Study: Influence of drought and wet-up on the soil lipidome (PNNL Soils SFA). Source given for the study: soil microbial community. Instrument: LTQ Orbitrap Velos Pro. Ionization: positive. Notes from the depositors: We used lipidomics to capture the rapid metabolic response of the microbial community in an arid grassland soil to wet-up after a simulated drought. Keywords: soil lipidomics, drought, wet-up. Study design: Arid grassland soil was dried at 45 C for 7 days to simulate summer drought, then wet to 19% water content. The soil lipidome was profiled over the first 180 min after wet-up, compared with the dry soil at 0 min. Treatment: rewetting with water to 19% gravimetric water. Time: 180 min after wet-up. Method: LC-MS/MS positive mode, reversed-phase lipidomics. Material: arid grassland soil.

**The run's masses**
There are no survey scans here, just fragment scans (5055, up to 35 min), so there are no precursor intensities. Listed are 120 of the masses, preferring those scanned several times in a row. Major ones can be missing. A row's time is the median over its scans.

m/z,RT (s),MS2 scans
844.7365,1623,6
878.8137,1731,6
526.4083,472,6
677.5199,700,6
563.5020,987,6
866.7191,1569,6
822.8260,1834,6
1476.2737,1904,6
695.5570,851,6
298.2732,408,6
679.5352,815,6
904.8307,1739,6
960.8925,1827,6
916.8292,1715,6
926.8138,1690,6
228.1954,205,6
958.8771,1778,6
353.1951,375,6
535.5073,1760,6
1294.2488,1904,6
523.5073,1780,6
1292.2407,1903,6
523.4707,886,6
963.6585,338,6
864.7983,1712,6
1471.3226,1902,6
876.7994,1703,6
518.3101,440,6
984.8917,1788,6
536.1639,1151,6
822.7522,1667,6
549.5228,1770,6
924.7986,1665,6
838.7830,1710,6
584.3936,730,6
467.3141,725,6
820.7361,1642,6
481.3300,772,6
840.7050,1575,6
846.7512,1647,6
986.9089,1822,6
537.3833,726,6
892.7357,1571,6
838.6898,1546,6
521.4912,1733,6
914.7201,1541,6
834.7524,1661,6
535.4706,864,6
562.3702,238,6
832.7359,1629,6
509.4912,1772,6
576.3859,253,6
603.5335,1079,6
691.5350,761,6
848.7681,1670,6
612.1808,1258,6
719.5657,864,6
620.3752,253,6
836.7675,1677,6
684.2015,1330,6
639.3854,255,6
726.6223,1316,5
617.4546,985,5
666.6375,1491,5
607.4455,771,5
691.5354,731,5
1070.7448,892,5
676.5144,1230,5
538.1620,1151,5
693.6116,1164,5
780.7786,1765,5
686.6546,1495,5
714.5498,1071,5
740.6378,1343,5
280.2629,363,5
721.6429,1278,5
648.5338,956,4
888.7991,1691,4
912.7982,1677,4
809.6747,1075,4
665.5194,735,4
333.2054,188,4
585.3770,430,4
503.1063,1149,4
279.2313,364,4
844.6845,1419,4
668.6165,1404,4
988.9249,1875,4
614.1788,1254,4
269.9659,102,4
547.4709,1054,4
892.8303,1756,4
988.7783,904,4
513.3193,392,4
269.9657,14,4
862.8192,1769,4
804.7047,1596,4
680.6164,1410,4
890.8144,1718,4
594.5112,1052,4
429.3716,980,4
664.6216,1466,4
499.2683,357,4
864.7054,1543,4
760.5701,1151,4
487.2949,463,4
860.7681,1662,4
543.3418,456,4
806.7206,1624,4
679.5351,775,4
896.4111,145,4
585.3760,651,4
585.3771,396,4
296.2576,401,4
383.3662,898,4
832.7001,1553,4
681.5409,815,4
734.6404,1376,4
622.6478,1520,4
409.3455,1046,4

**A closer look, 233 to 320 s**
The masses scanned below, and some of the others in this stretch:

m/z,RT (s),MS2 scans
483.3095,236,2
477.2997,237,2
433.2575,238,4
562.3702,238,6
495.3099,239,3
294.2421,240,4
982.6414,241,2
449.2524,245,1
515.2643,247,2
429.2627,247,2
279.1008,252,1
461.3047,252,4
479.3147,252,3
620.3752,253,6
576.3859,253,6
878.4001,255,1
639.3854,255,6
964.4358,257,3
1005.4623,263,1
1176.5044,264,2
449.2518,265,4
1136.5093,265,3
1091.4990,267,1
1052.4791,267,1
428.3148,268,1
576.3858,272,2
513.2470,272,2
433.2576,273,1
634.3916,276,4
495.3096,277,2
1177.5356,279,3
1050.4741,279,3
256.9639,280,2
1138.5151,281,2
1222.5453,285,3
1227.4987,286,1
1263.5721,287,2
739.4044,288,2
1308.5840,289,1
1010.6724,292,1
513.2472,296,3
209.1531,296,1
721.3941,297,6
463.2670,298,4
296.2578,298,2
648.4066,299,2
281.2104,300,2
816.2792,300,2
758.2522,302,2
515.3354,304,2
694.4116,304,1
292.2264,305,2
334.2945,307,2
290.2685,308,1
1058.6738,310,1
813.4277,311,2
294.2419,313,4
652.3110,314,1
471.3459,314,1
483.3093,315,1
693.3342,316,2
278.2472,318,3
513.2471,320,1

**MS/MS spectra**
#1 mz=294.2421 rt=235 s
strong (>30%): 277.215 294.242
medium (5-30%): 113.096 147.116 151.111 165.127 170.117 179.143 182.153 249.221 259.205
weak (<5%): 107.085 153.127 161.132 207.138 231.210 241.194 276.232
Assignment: The ion is C18H32NO2+.
Peaks:
113.096 = C7H13O+
147.116 = C11H15+
151.111 = C10H15O+
165.127 = C11H17O+
170.117 = C9H16NO2+
179.143 = C12H19O+
182.153 = C11H20NO+
241.194 = C18H25+ (loss of 2 H2O + NH3)
249.221 = C17H29O+ (loss of CH3NO)
259.205 = C18H27O+ (loss of H2O + NH3)
277.215 = C18H29O2+ (loss of NH3)
294.242 = precursor

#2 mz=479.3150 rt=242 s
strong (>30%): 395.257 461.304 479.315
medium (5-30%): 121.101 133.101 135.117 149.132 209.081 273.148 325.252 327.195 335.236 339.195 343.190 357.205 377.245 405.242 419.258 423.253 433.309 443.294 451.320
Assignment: The ion is C31H43O4+. This ion alone may not settle the call.
Peaks:
121.101 = C9H13+
133.101 = C10H13+
135.117 = C10H15+
149.132 = C11H17+
209.081 = C11H13O4+
273.148 = C17H21O3+
325.252 = C23H33O+
327.195 = C21H27O3+
335.236 = C24H31O+
339.195 = C22H27O3+
343.190 = C21H27O4+
357.205 = C22H29O4+
377.245 = C26H33O2+
395.257 = C26H35O3+ (loss of C5H8O)
405.242 = C27H33O3+ (loss of C4H10O)
419.258 = C28H35O3+ (loss of C3H8O)
423.253 = C27H35O4+ (loss of C4H8)
433.309 = C30H41O2+ (loss of CH2O2)
443.294 = C31H39O2+ (loss of 2 H2O)
451.320 = C30H43O3+ (loss of CO)
461.304 = C31H41O3+ (loss of H2O)
479.315 = precursor

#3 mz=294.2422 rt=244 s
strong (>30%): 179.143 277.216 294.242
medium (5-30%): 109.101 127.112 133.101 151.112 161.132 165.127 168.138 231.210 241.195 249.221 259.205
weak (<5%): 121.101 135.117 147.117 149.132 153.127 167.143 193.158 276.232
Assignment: The ion is C18H32NO2+.
Peaks:
109.101 = C8H13+
127.112 = C8H15O+
133.101 = C10H13+
135.117 = C10H15+
147.117 = C11H15+
149.132 = C11H17+
151.112 = C10H15O+
153.127 = C10H17O+
161.132 = C12H17+
165.127 = C11H17O+
167.143 = C11H19O+
168.138 = C10H18NO+
179.143 = C12H19O+
231.210 = C17H27+ (loss of CH5NO2)
241.195 = C18H25+ (loss of 2 H2O + NH3)
249.221 = C17H29O+ (loss of CH3NO)
259.205 = C18H27O+ (loss of H2O + NH3)
276.232 = C18H30NO+ (loss of H2O)
277.216 = C18H29O2+ (loss of NH3)
294.242 = precursor

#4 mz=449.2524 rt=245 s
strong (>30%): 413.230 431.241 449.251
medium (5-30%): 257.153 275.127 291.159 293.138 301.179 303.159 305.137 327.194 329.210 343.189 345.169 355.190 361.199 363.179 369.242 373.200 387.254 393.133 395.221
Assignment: Likely formula C25H36O7 ([M+H]+, ion C25H37O7+).
Peaks:
257.153 = C17H21O2+
275.127 = C16H19O4+
291.159 = C17H23O4+
293.138 = C16H21O5+
301.179 = C19H25O3+
303.159 = C18H23O4+
305.137 = C17H21O5+
327.194 = C21H27O3+
329.210 = C21H29O3+
343.189 = C21H27O4+
345.169 = C20H25O5+
355.190 = C22H27O4+
361.199 = C21H29O5+ (loss of C4H8O2)
363.179 = C20H27O6+ (loss of C5H10O)
369.242 = C24H33O3+ (loss of CH4O4)
373.200 = C22H29O5+ (loss of C3H8O2)
395.221 = C25H31O4+ (loss of 3 H2O)
413.230 = C25H33O5+ (loss of 2 H2O)
431.241 = C25H35O6+ (loss of H2O)
449.251 = precursor

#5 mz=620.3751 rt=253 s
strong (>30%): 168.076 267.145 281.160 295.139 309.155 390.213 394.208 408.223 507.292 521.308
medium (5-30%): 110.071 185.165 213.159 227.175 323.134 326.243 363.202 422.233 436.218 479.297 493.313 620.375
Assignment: Small ions: 168.076 C7H10N3O2+, 110.071 C5H8N3+.

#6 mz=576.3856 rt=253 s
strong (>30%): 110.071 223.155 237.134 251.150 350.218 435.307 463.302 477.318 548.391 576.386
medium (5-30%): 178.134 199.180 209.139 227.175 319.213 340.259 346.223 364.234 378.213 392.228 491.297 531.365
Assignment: Likely formula C29H49N7O5 ([M+H]+, ion C29H50N7O5+).
Peaks:
110.071 = C5H8N3+
178.134 = C10H16N3+
199.180 = C11H23N2O+
209.139 = C10H17N4O+
223.155 = C11H19N4O+
227.175 = C12H23N2O2+
237.134 = C11H17N4O2+
251.150 = C12H19N4O2+
319.213 = C17H27N4O2+
340.259 = C18H34N3O3+
346.223 = C18H28N5O2+
350.218 = C17H28N5O3+
364.234 = C18H30N5O3+
378.213 = C18H28N5O4+
392.228 = C19H30N5O4+
435.307 = C22H39N6O3+
463.302 = C23H39N6O4+
477.318 = C24H41N6O4+ (loss of C5H9NO)
491.297 = C24H39N6O5+ (loss of C5H11N)
531.365 = C28H47N6O4+ (loss of CH3NO)
548.391 = C28H50N7O4+ (loss of CO)
576.386 = precursor

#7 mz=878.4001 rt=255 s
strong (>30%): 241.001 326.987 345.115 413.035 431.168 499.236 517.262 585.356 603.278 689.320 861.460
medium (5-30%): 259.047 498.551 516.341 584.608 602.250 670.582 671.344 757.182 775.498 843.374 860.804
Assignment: Best ion formula, uncertain: C40H64NO20+. This ion alone may not settle the call.
Peaks:
259.047 = C13H9NO5+•
345.115 = C25H15NO+•
413.035 = C16H13O13+
431.168 = C23H27O8+
499.236 = C21H39O13+
517.262 = C25H41O11+
585.356 = C38H49O5+
602.250 = C20H44NO19+
689.320 = C29H53O18+

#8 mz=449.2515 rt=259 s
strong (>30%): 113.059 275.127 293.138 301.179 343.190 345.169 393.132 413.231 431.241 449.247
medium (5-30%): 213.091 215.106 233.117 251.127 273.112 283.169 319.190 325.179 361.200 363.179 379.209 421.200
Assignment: Losses from the precursor: H2O to 431.241, 2 H2O to 413.231. Small ions: 113.059 C6H9O2+.

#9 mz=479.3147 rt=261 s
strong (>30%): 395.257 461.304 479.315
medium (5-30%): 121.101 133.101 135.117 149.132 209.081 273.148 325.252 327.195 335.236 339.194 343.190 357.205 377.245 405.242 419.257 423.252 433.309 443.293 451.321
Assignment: The ion is C31H43O4+. This ion alone may not settle the call.
Peaks:
121.101 = C9H13+
133.101 = C10H13+
135.117 = C10H15+
149.132 = C11H17+
209.081 = C11H13O4+
273.148 = C17H21O3+
325.252 = C23H33O+
327.195 = C21H27O3+
335.236 = C24H31O+
339.194 = C22H27O3+
343.190 = C21H27O4+
357.205 = C22H29O4+
377.245 = C26H33O2+
395.257 = C26H35O3+ (loss of C5H8O)
405.242 = C27H33O3+ (loss of C4H10O)
419.257 = C28H35O3+ (loss of C3H8O)
423.252 = C27H35O4+ (loss of C4H8)
433.309 = C30H41O2+ (loss of CH2O2)
443.293 = C31H39O2+ (loss of 2 H2O)
451.321 = C30H43O3+ (loss of CO)
461.304 = C31H41O3+ (loss of H2O)
479.315 = precursor

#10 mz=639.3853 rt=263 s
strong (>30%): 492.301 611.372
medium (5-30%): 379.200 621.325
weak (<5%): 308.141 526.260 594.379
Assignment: Best ion formula, uncertain: C34H51N6O6+. This scan alone may not settle the call.
Peaks:
379.200 = C23H27N2O3+
492.301 = C33H38N3O+

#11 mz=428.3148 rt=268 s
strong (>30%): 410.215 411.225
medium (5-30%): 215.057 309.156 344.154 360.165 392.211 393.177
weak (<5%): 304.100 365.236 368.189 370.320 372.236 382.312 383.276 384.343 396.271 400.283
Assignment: Best ion formula, uncertain: C27H42NO3+. This scan alone may not settle the call. Much of the strong signal is not assigned to this ion.

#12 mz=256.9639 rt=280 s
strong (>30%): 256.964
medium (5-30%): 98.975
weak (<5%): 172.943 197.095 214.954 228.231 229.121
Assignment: Reads as inorganic or metal-containing ion.

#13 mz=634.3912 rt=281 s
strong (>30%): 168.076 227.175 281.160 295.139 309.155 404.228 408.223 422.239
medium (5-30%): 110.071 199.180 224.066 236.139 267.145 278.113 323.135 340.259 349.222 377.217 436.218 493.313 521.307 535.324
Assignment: Likely formula C31H51N7O7 ([M+H]+, ion C31H52N7O7+).
Peaks:
110.071 = C5H8N3+
168.076 = C7H10N3O2+
199.180 = C11H23N2O+
227.175 = C12H23N2O2+
236.139 = C12H18N3O2+
267.145 = C12H19N4O3+
278.113 = C13H16N3O4+
281.160 = C13H21N4O3+
295.139 = C13H19N4O4+
309.155 = C14H21N4O4+
323.135 = C14H19N4O5+
340.259 = C18H34N3O3+
377.217 = C19H29N4O4+
404.228 = C20H30N5O4+
408.223 = C19H30N5O5+
422.239 = C20H32N5O5+
436.218 = C20H30N5O6+
493.313 = C24H41N6O5+
521.307 = C25H41N6O6+

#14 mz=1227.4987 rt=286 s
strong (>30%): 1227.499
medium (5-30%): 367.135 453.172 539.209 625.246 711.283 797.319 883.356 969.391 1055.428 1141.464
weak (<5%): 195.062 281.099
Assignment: Best ion formula, uncertain: C56H84NaO28+. This ion alone may not settle the call.
Peaks:
195.062 = C8H12NaO4+
281.099 = C12H18NaO6+
367.135 = C16H24NaO8+
453.172 = C20H30NaO10+
1227.499 = precursor

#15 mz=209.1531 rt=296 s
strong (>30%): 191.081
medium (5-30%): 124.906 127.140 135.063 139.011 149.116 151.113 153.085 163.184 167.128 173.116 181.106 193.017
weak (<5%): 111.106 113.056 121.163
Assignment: No confident match or formula.

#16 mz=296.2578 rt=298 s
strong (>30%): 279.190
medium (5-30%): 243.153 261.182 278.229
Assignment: The ion is C18H34NO2+. This scan alone may not settle the call. Much of the strong signal is not assigned to this ion.

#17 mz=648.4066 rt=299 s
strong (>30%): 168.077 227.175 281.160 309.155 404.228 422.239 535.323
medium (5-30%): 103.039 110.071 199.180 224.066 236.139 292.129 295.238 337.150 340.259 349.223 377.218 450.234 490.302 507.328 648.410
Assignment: Best ion formula, uncertain: C32H54N7O7+.
Peaks:
103.039 = C4H7O3+
110.071 = C5H8N3+
168.077 = C7H10N3O2+
199.180 = C11H23N2O+
227.175 = C12H23N2O2+
236.139 = C12H18N3O2+
281.160 = C13H21N4O3+
295.238 = C17H31N2O2+
309.155 = C14H21N4O4+
337.150 = C15H21N4O5+
340.259 = C18H34N3O3+
349.223 = C18H29N4O3+
377.218 = C19H29N4O4+
404.228 = C20H30N5O4+
422.239 = C20H32N5O5+
450.234 = C21H32N5O6+
490.302 = C25H40N5O5+
535.323 = C26H43N6O6+
648.410 = precursor

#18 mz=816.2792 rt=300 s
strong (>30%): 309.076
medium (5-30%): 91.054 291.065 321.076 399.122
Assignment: Best ion formula, uncertain: C50H42NO10+.
Peaks:
91.054 = C7H7+
291.065 = C18H11O4+
309.076 = C18H13O5+
321.076 = C19H13O5+
399.122 = C25H19O5+
Chance of each structure for C50H38O10 [M+NH4]+:
O=C(Cc1ccccc1)Oc1c(OC(=O)Cc2ccccc2)c(-c2ccc(O)cc2)c(OC(=O)Cc2ccccc2)c(OC(=O)Cc2ccccc2)c1-c1ccc(O)cc1: 45%
something else: 55%

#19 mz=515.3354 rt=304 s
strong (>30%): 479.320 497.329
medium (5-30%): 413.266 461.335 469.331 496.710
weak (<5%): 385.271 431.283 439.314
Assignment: Best ion formula, uncertain: C31H47O6+.

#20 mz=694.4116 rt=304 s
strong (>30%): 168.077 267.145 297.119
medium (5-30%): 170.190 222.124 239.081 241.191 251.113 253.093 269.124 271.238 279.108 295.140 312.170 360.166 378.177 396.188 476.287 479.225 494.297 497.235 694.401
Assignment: Best ion formula, uncertain: C33H56N7O9+.
Peaks:
168.077 = C7H10N3O2+
170.190 = C11H24N+
222.124 = C11H16N3O2+
239.081 = C14H11N2O2+
241.191 = C13H25N2O2+
251.113 = C11H15N4O3+
253.093 = C10H13N4O4+
267.145 = C12H19N4O3+
269.124 = C11H17N4O4+
271.238 = C15H31N2O2+
279.108 = C12H15N4O4+
295.140 = C13H19N4O4+
297.119 = C12H17N4O5+
312.170 = C18H22N3O2+
360.166 = C17H22N5O4+
378.177 = C17H24N5O5+
396.188 = C17H26N5O6+
494.297 = C24H40N5O6+

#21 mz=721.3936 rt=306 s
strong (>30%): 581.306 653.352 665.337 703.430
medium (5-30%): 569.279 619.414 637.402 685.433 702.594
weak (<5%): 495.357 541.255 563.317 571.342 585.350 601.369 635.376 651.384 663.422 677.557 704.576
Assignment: Best ion formula, uncertain: C43H53N4O6+. This scan alone may not settle the call.

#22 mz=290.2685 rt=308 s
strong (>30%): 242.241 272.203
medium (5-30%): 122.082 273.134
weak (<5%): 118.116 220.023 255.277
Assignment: Best ion formula, uncertain: C16H36NO3+. This scan alone may not settle the call. Much of the strong signal is not assigned to this ion.

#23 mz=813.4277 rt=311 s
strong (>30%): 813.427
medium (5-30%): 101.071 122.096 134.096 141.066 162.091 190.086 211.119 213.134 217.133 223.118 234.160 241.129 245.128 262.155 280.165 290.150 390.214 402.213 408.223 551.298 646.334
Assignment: Best ion formula, uncertain: C43H57N8O8+.
Peaks:
101.071 = C4H9N2O+
122.096 = C8H12N+
134.096 = C9H12N+
141.066 = C6H9N2O2+
162.091 = C10H12NO+
190.086 = C11H12NO2+
211.119 = C9H15N4O2+
213.134 = C9H17N4O2+
217.133 = C13H17N2O+
223.118 = C10H15N4O2+
234.160 = C13H20N3O+
241.129 = C10H17N4O3+
245.128 = C14H17N2O2+
262.155 = C14H20N3O2+
280.165 = C14H22N3O3+
290.150 = C15H20N3O3+
402.213 = C20H28N5O4+
408.223 = C19H30N5O5+
813.427 = precursor

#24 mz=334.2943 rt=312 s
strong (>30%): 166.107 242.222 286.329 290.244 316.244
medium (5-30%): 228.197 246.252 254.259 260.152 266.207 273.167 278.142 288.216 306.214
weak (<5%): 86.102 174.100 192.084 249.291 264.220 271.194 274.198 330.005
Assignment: Best ion formula, uncertain: C18H40NO4+. This scan alone may not settle the call.

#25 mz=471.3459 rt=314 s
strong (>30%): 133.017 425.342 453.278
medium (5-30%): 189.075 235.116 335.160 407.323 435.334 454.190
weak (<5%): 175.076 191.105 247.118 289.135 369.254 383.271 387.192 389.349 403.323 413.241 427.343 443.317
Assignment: Best ion formula, uncertain: C30H47O4+. Much of the strong signal is not assigned to this ion.

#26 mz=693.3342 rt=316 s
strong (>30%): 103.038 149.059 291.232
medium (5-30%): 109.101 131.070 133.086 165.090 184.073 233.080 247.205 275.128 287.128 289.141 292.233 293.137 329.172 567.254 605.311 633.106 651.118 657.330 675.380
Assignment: Formula candidates: C36H50N2NaO10+, score 0.12. Small ions: 133.086 C6H13O3+, 131.070 C6H11O3+, 109.101 C8H13+, 103.038 C4H7O3+.

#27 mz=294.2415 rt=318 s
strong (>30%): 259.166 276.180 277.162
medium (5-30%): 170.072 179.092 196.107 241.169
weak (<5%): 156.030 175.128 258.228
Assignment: The ion is C18H32NO2+. This scan alone may not settle the call. Much of the strong signal is not assigned to this ion.

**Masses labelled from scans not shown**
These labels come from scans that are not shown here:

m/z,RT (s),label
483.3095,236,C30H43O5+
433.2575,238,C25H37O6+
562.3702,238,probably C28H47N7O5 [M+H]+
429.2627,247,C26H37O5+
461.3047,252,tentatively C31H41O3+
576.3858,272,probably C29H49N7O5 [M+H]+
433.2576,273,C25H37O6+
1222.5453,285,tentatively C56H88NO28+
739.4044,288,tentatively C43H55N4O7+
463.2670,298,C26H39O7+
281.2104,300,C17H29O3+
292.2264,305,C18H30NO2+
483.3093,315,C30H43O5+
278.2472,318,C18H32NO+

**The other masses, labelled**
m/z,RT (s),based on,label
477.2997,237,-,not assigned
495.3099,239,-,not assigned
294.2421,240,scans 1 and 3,C18H32NO2+
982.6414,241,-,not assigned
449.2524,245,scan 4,probably C25H36O7 [M+H]+
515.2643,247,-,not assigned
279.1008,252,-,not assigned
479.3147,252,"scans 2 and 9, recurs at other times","probably C31H43O4+ (perhaps background, or a peak's tail)"
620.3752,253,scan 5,not assigned
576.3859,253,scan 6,probably C29H49N7O5 [M+H]+
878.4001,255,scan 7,tentatively C40H64NO20+
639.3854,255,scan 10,tentatively C34H51N6O6+
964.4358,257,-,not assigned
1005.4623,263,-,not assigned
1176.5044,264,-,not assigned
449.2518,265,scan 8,not assigned
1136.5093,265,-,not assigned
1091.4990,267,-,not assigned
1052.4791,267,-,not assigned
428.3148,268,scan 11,tentatively C27H42NO3+ (the spectrum may be mixed)
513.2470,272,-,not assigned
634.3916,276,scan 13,probably C31H51N7O7 [M+H]+
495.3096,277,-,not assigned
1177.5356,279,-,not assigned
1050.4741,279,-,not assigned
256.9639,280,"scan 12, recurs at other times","probably an inorganic or metal-containing ion (perhaps background, or a peak's tail)"
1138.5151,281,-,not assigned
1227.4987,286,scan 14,tentatively C56H84NaO28+
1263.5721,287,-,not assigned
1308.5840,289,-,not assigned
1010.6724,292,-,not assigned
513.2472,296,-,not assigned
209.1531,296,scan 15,not assigned
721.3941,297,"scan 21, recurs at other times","tentatively C43H53N4O6+ (perhaps background, or a peak's tail)"
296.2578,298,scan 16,probably C18H34NO2+ (the spectrum may be mixed)
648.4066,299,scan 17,tentatively C32H54N7O7+
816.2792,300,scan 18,tentatively C50H42NO10+
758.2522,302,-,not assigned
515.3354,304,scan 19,tentatively C31H47O6+
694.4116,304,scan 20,tentatively C33H56N7O9+
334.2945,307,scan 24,tentatively C18H40NO4+
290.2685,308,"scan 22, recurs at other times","tentatively C16H36NO3+ (the spectrum may be mixed) (perhaps background, or a peak's tail)"
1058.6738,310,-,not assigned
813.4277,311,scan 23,tentatively C43H57N8O8+
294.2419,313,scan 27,probably C18H32NO2+ (the spectrum may be mixed)
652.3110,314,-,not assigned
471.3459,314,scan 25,tentatively C30H47O4+ (the spectrum may be mixed)
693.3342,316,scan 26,not assigned
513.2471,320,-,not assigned